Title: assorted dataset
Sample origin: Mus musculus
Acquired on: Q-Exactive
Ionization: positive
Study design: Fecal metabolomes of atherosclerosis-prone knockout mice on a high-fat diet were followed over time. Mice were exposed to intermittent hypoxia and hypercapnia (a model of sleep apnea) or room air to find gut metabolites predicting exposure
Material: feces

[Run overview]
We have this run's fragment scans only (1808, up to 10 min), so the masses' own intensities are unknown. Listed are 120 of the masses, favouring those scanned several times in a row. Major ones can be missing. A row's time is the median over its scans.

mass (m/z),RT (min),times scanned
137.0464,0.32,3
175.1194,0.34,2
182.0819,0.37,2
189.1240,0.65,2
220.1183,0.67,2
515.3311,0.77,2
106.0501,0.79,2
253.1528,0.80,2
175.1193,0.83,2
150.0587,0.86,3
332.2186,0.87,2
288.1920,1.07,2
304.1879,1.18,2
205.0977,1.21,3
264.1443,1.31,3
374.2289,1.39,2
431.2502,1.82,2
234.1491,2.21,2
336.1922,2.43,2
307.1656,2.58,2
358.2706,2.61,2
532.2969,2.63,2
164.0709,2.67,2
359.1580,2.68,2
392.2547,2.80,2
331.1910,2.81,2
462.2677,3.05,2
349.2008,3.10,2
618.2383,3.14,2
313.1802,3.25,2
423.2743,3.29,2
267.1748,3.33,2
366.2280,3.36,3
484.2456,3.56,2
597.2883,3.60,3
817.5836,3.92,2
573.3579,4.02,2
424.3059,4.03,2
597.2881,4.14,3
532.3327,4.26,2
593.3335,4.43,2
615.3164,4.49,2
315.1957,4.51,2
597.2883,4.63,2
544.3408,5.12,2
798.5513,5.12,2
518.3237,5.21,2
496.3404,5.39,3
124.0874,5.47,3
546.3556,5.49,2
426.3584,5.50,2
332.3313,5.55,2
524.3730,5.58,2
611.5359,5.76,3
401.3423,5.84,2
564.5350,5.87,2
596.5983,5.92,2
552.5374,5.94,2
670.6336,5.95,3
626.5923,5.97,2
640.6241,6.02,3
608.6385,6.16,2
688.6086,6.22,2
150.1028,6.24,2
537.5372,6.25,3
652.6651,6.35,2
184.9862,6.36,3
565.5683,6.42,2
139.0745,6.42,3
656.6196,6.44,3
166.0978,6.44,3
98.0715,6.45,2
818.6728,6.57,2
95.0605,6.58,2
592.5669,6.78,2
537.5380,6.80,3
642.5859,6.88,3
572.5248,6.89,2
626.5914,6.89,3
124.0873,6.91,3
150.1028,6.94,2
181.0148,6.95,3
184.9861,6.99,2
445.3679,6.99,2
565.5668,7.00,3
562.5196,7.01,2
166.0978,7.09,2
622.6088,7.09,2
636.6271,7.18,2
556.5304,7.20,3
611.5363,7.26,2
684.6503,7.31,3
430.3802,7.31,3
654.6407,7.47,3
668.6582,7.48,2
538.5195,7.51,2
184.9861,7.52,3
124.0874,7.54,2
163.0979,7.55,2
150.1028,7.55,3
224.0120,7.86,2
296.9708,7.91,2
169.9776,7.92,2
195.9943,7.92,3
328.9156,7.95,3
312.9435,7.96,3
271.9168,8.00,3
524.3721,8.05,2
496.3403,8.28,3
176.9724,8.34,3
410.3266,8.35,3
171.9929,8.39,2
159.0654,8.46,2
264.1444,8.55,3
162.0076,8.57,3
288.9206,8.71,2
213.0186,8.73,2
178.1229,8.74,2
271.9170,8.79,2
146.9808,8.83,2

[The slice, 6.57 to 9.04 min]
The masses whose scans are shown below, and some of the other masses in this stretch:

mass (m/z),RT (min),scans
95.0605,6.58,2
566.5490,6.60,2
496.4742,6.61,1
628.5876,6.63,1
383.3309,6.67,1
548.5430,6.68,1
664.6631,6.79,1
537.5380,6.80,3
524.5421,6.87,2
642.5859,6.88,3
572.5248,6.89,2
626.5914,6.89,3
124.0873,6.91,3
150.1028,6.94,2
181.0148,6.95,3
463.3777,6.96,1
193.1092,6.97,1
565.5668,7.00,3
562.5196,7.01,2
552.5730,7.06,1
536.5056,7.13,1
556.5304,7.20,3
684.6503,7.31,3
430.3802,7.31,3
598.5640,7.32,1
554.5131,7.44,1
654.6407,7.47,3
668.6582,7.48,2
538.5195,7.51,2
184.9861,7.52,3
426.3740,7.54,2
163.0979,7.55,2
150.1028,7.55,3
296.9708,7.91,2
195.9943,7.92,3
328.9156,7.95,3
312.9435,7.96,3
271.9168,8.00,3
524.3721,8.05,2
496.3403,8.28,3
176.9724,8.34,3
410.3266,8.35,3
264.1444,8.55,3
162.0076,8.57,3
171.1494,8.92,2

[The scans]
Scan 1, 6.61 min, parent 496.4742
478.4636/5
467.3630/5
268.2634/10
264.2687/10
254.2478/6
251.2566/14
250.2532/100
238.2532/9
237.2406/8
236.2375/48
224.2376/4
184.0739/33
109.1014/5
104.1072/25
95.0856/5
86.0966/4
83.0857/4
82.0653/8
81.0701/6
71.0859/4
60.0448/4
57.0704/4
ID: Low-mass fragments fit 109.1014 C8H13+, 104.1072 C5H14NO+, 95.0856 C7H11+, 82.0653 C5H8N+, 81.0701 C6H9+. Often a marker: 104.1072 (choline); isomers are possible.

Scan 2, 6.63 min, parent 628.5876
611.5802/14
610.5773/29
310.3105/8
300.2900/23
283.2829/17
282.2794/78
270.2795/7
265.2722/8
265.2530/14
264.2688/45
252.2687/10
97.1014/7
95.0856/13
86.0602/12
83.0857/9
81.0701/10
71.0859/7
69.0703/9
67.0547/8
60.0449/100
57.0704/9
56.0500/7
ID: The ion is C38H78NO5+. Estimated probability 1.00. Likely class: Sphingolipids.
Annotated peaks:
56.0500 = C3H6N+
57.0704 = C4H9+
60.0449 = C2H6NO+
67.0547 = C5H7+
69.0703 = C5H9+
71.0859 = C5H11+
81.0701 = C6H9+
83.0857 = C6H11+
86.0602 = C4H8NO+
95.0856 = C7H11+
97.1014 = C7H13+
252.2687 = C17H34N+
264.2688 = C18H34N+
265.2530 = C18H33O+
270.2795 = C17H36NO+
282.2794 = C18H36NO+
300.2900 = C18H38NO2+
310.3105 = C20H40NO+
610.5773 = C38H76NO4+ (loss of H2O)

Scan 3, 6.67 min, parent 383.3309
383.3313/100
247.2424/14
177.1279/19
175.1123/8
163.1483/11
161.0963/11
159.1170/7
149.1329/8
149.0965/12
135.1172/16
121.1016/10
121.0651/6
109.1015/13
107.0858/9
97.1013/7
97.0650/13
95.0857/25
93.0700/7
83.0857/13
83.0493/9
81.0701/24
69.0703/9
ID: Level 3: C27H42O | [M+H]+ | CC(C)CCCC(C)C1CCC2C3=CC=C4CC(=O)CCC4(C)C3CCC21C or isomer Alternative with the same formula: Cholest-4,6-Dien-3-One (CC(C)CCCC(C)C1CCC2C3C=CC4=CC(=O)CCC4(C)C3CCC12C).
Annotated peaks:
81.0701 = C6H9+
83.0857 = C6H11+
93.0700 = C7H9+
95.0857 = C7H11+
97.0650 = C6H9O+
97.1013 = C7H13+
107.0858 = C8H11+
109.1015 = C8H13+
121.1016 = C9H13+
135.1172 = C10H15+
149.0965 = C10H13O+
149.1329 = C11H17+
159.1170 = C12H15+
161.0963 = C11H13O+
163.1483 = C12H19+
175.1123 = C12H15O+
247.2424 = C18H31+
383.3313 = C27H43O+ (precursor)

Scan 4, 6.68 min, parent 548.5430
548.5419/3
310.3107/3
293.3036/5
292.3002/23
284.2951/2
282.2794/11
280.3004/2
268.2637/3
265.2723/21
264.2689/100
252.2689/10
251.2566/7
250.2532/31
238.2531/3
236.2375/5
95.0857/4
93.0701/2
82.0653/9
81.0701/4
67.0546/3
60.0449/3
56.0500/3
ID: ceramide; Cer 36:1;O2; C36H71NO3; [M+H-H2O]+.
Annotated peaks:
81.0701 = C6H9+
82.0653 = C5H8N+
236.2375 = C16H30N+
250.2532 = C17H32N+
252.2689 = C17H34N+
264.2689 = C18H34N+
282.2794 = C18H36NO+
292.3002 = C20H38N+
548.5419 = C36H70NO2+ (precursor)

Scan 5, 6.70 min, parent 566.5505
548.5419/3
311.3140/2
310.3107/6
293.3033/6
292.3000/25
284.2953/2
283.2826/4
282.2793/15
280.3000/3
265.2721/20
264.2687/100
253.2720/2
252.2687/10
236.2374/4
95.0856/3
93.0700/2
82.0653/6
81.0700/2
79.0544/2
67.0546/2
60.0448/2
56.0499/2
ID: [M+H]+ of Cer 18:1;O2/18:0, C36H71NO3 (rule-based lipid annotation).
Annotated peaks:
82.0653 = C5H8N+
252.2687 = C17H34N+
264.2687 = C18H34N+
282.2793 = C18H36NO+
292.3000 = C20H38N+
310.3107 = C20H40NO+

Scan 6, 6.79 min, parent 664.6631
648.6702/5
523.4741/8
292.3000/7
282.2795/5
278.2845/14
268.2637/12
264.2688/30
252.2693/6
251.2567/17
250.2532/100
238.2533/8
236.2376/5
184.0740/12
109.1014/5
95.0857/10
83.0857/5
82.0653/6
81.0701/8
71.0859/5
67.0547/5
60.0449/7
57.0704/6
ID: C43H86NO3+; most likely C43H85NO3 as [M+H]+. No structure assigned. Estimated probability 0.98.
Annotated peaks:
57.0704 = C4H9+
60.0449 = C2H6NO+
67.0547 = C5H7+
71.0859 = C5H11+
81.0701 = C6H9+
82.0653 = C5H8N+
83.0857 = C6H11+
95.0857 = C7H11+
109.1014 = C8H13+
236.2376 = C16H30N+
238.2533 = C16H32N+
250.2532 = C17H32N+
252.2693 = C17H34N+
264.2688 = C18H34N+
268.2637 = C17H34NO+
278.2845 = C19H36N+
282.2795 = C18H36NO+
292.3000 = C20H38N+

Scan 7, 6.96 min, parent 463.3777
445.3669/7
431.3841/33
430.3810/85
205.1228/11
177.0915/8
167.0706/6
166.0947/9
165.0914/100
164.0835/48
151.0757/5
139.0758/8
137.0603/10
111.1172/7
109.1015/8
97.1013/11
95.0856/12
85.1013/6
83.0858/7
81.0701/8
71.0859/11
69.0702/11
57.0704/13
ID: Ion formula probably C29H51O4+. Another ion of the same compound would help confirm this. Estimated probability 0.62.
Annotated peaks:
57.0704 = C4H9+
69.0702 = C5H9+
71.0859 = C5H11+
81.0701 = C6H9+
83.0858 = C6H11+
85.1013 = C6H13+
95.0856 = C7H11+
97.1013 = C7H13+
109.1015 = C8H13+
111.1172 = C8H15+
137.0603 = C8H9O2+
139.0758 = C8H11O2+
151.0757 = C9H11O2+
164.0835 = C10H12O2+•
165.0914 = C10H13O2+
167.0706 = C9H11O3+
177.0915 = C11H13O2+
205.1228 = C13H17O2+

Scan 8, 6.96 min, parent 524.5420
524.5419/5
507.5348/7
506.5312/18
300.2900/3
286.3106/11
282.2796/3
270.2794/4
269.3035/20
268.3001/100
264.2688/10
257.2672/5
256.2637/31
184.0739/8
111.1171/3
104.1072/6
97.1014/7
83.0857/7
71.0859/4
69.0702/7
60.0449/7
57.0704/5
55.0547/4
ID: C34H70NO2+; most likely C34H69NO2 as [M+H]+. No structure assigned. Estimated probability 0.93.
Chance of each structure for C34H69NO2 [M+H]+:
N-[(2S,3R)-3-hydroxyoctadecan-2-yl]hexadecanamide, CCCCCCCCCCCCCCCC(=O)NC(C)C(O)CCCCCCCCCCCCCCC 0.28
not listed 0.72
Annotated peaks:
57.0704 = C4H9+
60.0449 = C2H6NO+
69.0702 = C5H9+
83.0857 = C6H11+
97.1014 = C7H13+
104.1072 = C5H14NO+
256.2637 = C16H34NO+
264.2688 = C18H34N+
268.3001 = C18H38N+
286.3106 = C18H40NO+
506.5312 = C34H68NO+ (loss of H2O)
524.5419 = C34H70NO2+ (precursor)

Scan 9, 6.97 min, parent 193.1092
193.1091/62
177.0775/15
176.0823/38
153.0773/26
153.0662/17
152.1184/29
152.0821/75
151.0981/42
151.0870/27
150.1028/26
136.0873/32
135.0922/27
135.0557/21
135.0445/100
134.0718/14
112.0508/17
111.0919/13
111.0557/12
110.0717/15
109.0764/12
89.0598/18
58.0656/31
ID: Ion formula probably C9H13N4O+. Another ion of the same compound would help confirm this. Estimated probability 0.83.
Annotated peaks:
58.0656 = C3H8N+
109.0764 = C6H9N2+ (loss of C3H4N2O)
110.0717 = C5H8N3+ (loss of C4H5NO)
111.0557 = C5H7N2O+ (loss of C4H6N2)
111.0919 = C6H11N2+ (loss of C3H2N2O)
112.0508 = C4H6N3O+ (loss of C5H7N)
134.0718 = C7H8N3+ (loss of C2H5NO)
135.0557 = C7H7N2O+ (loss of C2H6N2)
135.0922 = C8H11N2+ (loss of CH2N2O)
136.0873 = C7H10N3+ (loss of C2H3NO)
150.1028 = C8H12N3+ (loss of HNCO)
151.0870 = C8H11N2O+ (loss of CH2N2)
151.0981 = C7H11N4+ (loss of C2H2O)
152.0821 = C7H10N3O+ (loss of C2H3N)
153.0773 = C6H9N4O+ (loss of C3H4)
176.0823 = C9H10N3O+ (loss of NH3)
177.0775 = C8H9N4O+ (loss of CH4)
193.1091 = C9H13N4O+ (precursor)

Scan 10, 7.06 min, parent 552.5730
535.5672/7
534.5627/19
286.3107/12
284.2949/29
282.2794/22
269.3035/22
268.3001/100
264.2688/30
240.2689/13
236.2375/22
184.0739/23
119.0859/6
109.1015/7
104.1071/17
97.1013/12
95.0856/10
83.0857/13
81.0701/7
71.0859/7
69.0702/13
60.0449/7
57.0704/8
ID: C36H74NO2+; most likely C36H73NO2 as [M+H]+. No structure assigned. A better scan would help confirm this. Estimated probability 0.71.
Chance of each structure for C36H73NO2 [M+H]+:
N-[(2S,3R)-3-hydroxyoctadecan-2-yl]octadecanamide, CCCCCCCCCCCCCCCCCC(=O)NC(C)C(O)CCCCCCCCCCCCCCC 0.27
N-(12-hydroxyoctadecyl)octadecanamide, CCCCCCCCCCCCCCCCCC(=O)NCCCCCCCCCCCC(O)CCCCCC 0.03
not listed 0.70
Annotated peaks:
57.0704 = C4H9+
60.0449 = C2H6NO+
69.0702 = C5H9+
71.0859 = C5H11+
81.0701 = C6H9+
83.0857 = C6H11+
95.0856 = C7H11+
97.1013 = C7H13+
104.1071 = C5H14NO+
109.1015 = C8H13+
119.0859 = C9H11+
236.2375 = C16H30N+
240.2689 = C16H34N+
264.2688 = C18H34N+
268.3001 = C18H38N+
282.2794 = C18H36NO+
284.2949 = C18H38NO+
286.3107 = C18H40NO+
534.5627 = C36H72NO+ (loss of H2O)

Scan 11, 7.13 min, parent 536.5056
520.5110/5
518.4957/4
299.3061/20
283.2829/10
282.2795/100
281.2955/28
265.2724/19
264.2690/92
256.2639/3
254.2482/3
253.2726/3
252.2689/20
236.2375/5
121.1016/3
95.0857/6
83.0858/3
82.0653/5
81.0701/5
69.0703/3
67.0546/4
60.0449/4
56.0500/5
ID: Cer 18:1;O2/16:1, C34H65NO3, [M+H]+; ceramide by its class-specific fragments.
Annotated peaks:
56.0500 = C3H6N+
60.0449 = C2H6NO+
81.0701 = C6H9+
82.0653 = C5H8N+
95.0857 = C7H11+
236.2375 = C16H30N+
252.2689 = C17H34N+
264.2690 = C18H34N+
282.2795 = C18H36NO+

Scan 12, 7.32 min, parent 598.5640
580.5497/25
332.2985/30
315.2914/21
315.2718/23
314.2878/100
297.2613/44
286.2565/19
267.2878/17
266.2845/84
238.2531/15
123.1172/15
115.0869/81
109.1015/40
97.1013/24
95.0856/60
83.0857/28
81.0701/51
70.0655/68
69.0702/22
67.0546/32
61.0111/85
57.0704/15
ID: Low-mass fragments fit 123.1172 C9H15+, 115.0869 C5H11N2O+, 109.1015 C8H13+, 97.1013 C7H13+, 95.0856 C7H11+, 83.0857 C6H11+, 81.0701 C6H9+, 70.0655 C4H8N+, 69.0702 C5H9+, 67.0546 C5H7+, 57.0704 C4H9+. Often a marker: 70.0655 (proline immonium); isomers are possible.

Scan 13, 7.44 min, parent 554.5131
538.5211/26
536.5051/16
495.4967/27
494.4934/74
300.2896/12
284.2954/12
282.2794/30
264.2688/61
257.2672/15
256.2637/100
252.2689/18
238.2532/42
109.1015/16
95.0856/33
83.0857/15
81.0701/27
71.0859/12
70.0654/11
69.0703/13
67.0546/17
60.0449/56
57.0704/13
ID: Likely the lipid Cer 34:1;O3 (C34H67NO4, [M+H]+). Estimated probability 0.72.
Annotated peaks:
57.0704 = C4H9+
60.0449 = C2H6NO+
67.0546 = C5H7+
69.0703 = C5H9+
70.0654 = C4H8N+
71.0859 = C5H11+
81.0701 = C6H9+
83.0857 = C6H11+
95.0856 = C7H11+
109.1015 = C8H13+
238.2532 = C16H32N+
252.2689 = C17H34N+
256.2637 = C16H34NO+
264.2688 = C18H34N+
282.2794 = C18H36NO+
284.2954 = C18H38NO+
300.2896 = C18H38NO2+
494.4934 = C32H64NO2+ (loss of C2H4O2)
536.5051 = C34H66NO3+ (loss of H2O)

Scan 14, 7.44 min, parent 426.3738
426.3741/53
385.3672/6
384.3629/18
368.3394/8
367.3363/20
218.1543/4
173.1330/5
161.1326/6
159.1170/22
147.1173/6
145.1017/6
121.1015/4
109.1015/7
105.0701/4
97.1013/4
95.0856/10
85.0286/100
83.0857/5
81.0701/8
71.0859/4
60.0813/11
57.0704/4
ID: The ion is C29H48NO+. Another ion of the same compound would help confirm this.

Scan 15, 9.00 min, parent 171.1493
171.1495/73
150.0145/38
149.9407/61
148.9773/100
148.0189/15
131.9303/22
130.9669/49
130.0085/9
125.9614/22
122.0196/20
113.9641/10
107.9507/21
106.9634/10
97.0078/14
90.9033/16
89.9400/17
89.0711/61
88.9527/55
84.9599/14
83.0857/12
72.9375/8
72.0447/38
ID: Ion formula probably C9H19N2O+. Much of the strong signal is not assigned to this ion.

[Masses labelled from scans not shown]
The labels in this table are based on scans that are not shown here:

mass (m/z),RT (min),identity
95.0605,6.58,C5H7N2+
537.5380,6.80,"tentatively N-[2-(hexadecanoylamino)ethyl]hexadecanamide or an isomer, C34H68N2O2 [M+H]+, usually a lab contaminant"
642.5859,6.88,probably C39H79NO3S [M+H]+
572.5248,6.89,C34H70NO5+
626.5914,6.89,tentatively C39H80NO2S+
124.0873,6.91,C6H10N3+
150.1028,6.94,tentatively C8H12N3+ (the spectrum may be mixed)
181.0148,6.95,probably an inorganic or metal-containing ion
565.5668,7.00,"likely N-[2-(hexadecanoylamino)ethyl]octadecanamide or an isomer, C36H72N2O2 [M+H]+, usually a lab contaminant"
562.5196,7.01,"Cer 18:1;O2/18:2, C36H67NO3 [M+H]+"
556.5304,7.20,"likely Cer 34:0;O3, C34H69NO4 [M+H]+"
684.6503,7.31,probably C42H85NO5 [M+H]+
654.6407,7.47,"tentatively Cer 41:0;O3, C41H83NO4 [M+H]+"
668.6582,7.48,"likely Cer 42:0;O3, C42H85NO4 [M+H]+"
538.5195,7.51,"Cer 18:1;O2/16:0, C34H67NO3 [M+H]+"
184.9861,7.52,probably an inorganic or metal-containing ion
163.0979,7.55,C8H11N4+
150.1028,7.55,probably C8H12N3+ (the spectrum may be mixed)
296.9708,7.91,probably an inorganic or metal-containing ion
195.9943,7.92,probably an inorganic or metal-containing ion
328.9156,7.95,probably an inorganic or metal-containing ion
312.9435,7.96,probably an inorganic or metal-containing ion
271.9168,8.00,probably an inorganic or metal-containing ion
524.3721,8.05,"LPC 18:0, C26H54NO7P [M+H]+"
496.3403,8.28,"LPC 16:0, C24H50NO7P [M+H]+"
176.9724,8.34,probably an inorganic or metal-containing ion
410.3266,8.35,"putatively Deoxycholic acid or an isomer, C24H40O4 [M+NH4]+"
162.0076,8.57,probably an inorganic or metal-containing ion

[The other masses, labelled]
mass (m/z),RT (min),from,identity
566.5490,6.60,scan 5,"Cer 18:1;O2/18:0, C36H71NO3 [M+H]+"
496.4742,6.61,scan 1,unknown
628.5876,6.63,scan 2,C38H78NO5+
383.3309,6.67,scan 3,"tentatively CC(C)CCCC(C)C1CCC2C3=CC=C4CC(=O)CCC4(C)C3CCC21C or an isomer, C27H42O [M+H]+"
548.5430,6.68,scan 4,"Cer 36:1;O2, C36H71NO3 [M+H-H2O]+"
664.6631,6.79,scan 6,probably C43H85NO3 [M+H]+
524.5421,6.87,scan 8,probably C34H69NO2 [M+H]+
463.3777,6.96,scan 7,tentatively C29H51O4+
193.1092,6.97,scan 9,tentatively C9H13N4O+
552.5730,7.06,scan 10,probably C36H73NO2 [M+H]+
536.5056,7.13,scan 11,"Cer 18:1;O2/16:1, C34H65NO3 [M+H]+"
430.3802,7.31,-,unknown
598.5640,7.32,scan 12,unknown
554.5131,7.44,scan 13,"likely Cer 34:1;O3, C34H67NO4 [M+H]+"
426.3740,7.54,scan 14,probably C29H48NO+
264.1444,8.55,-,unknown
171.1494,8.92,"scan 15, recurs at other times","tentatively C9H19N2O+ (the spectrum may be mixed) (perhaps background, or a peak's tail)"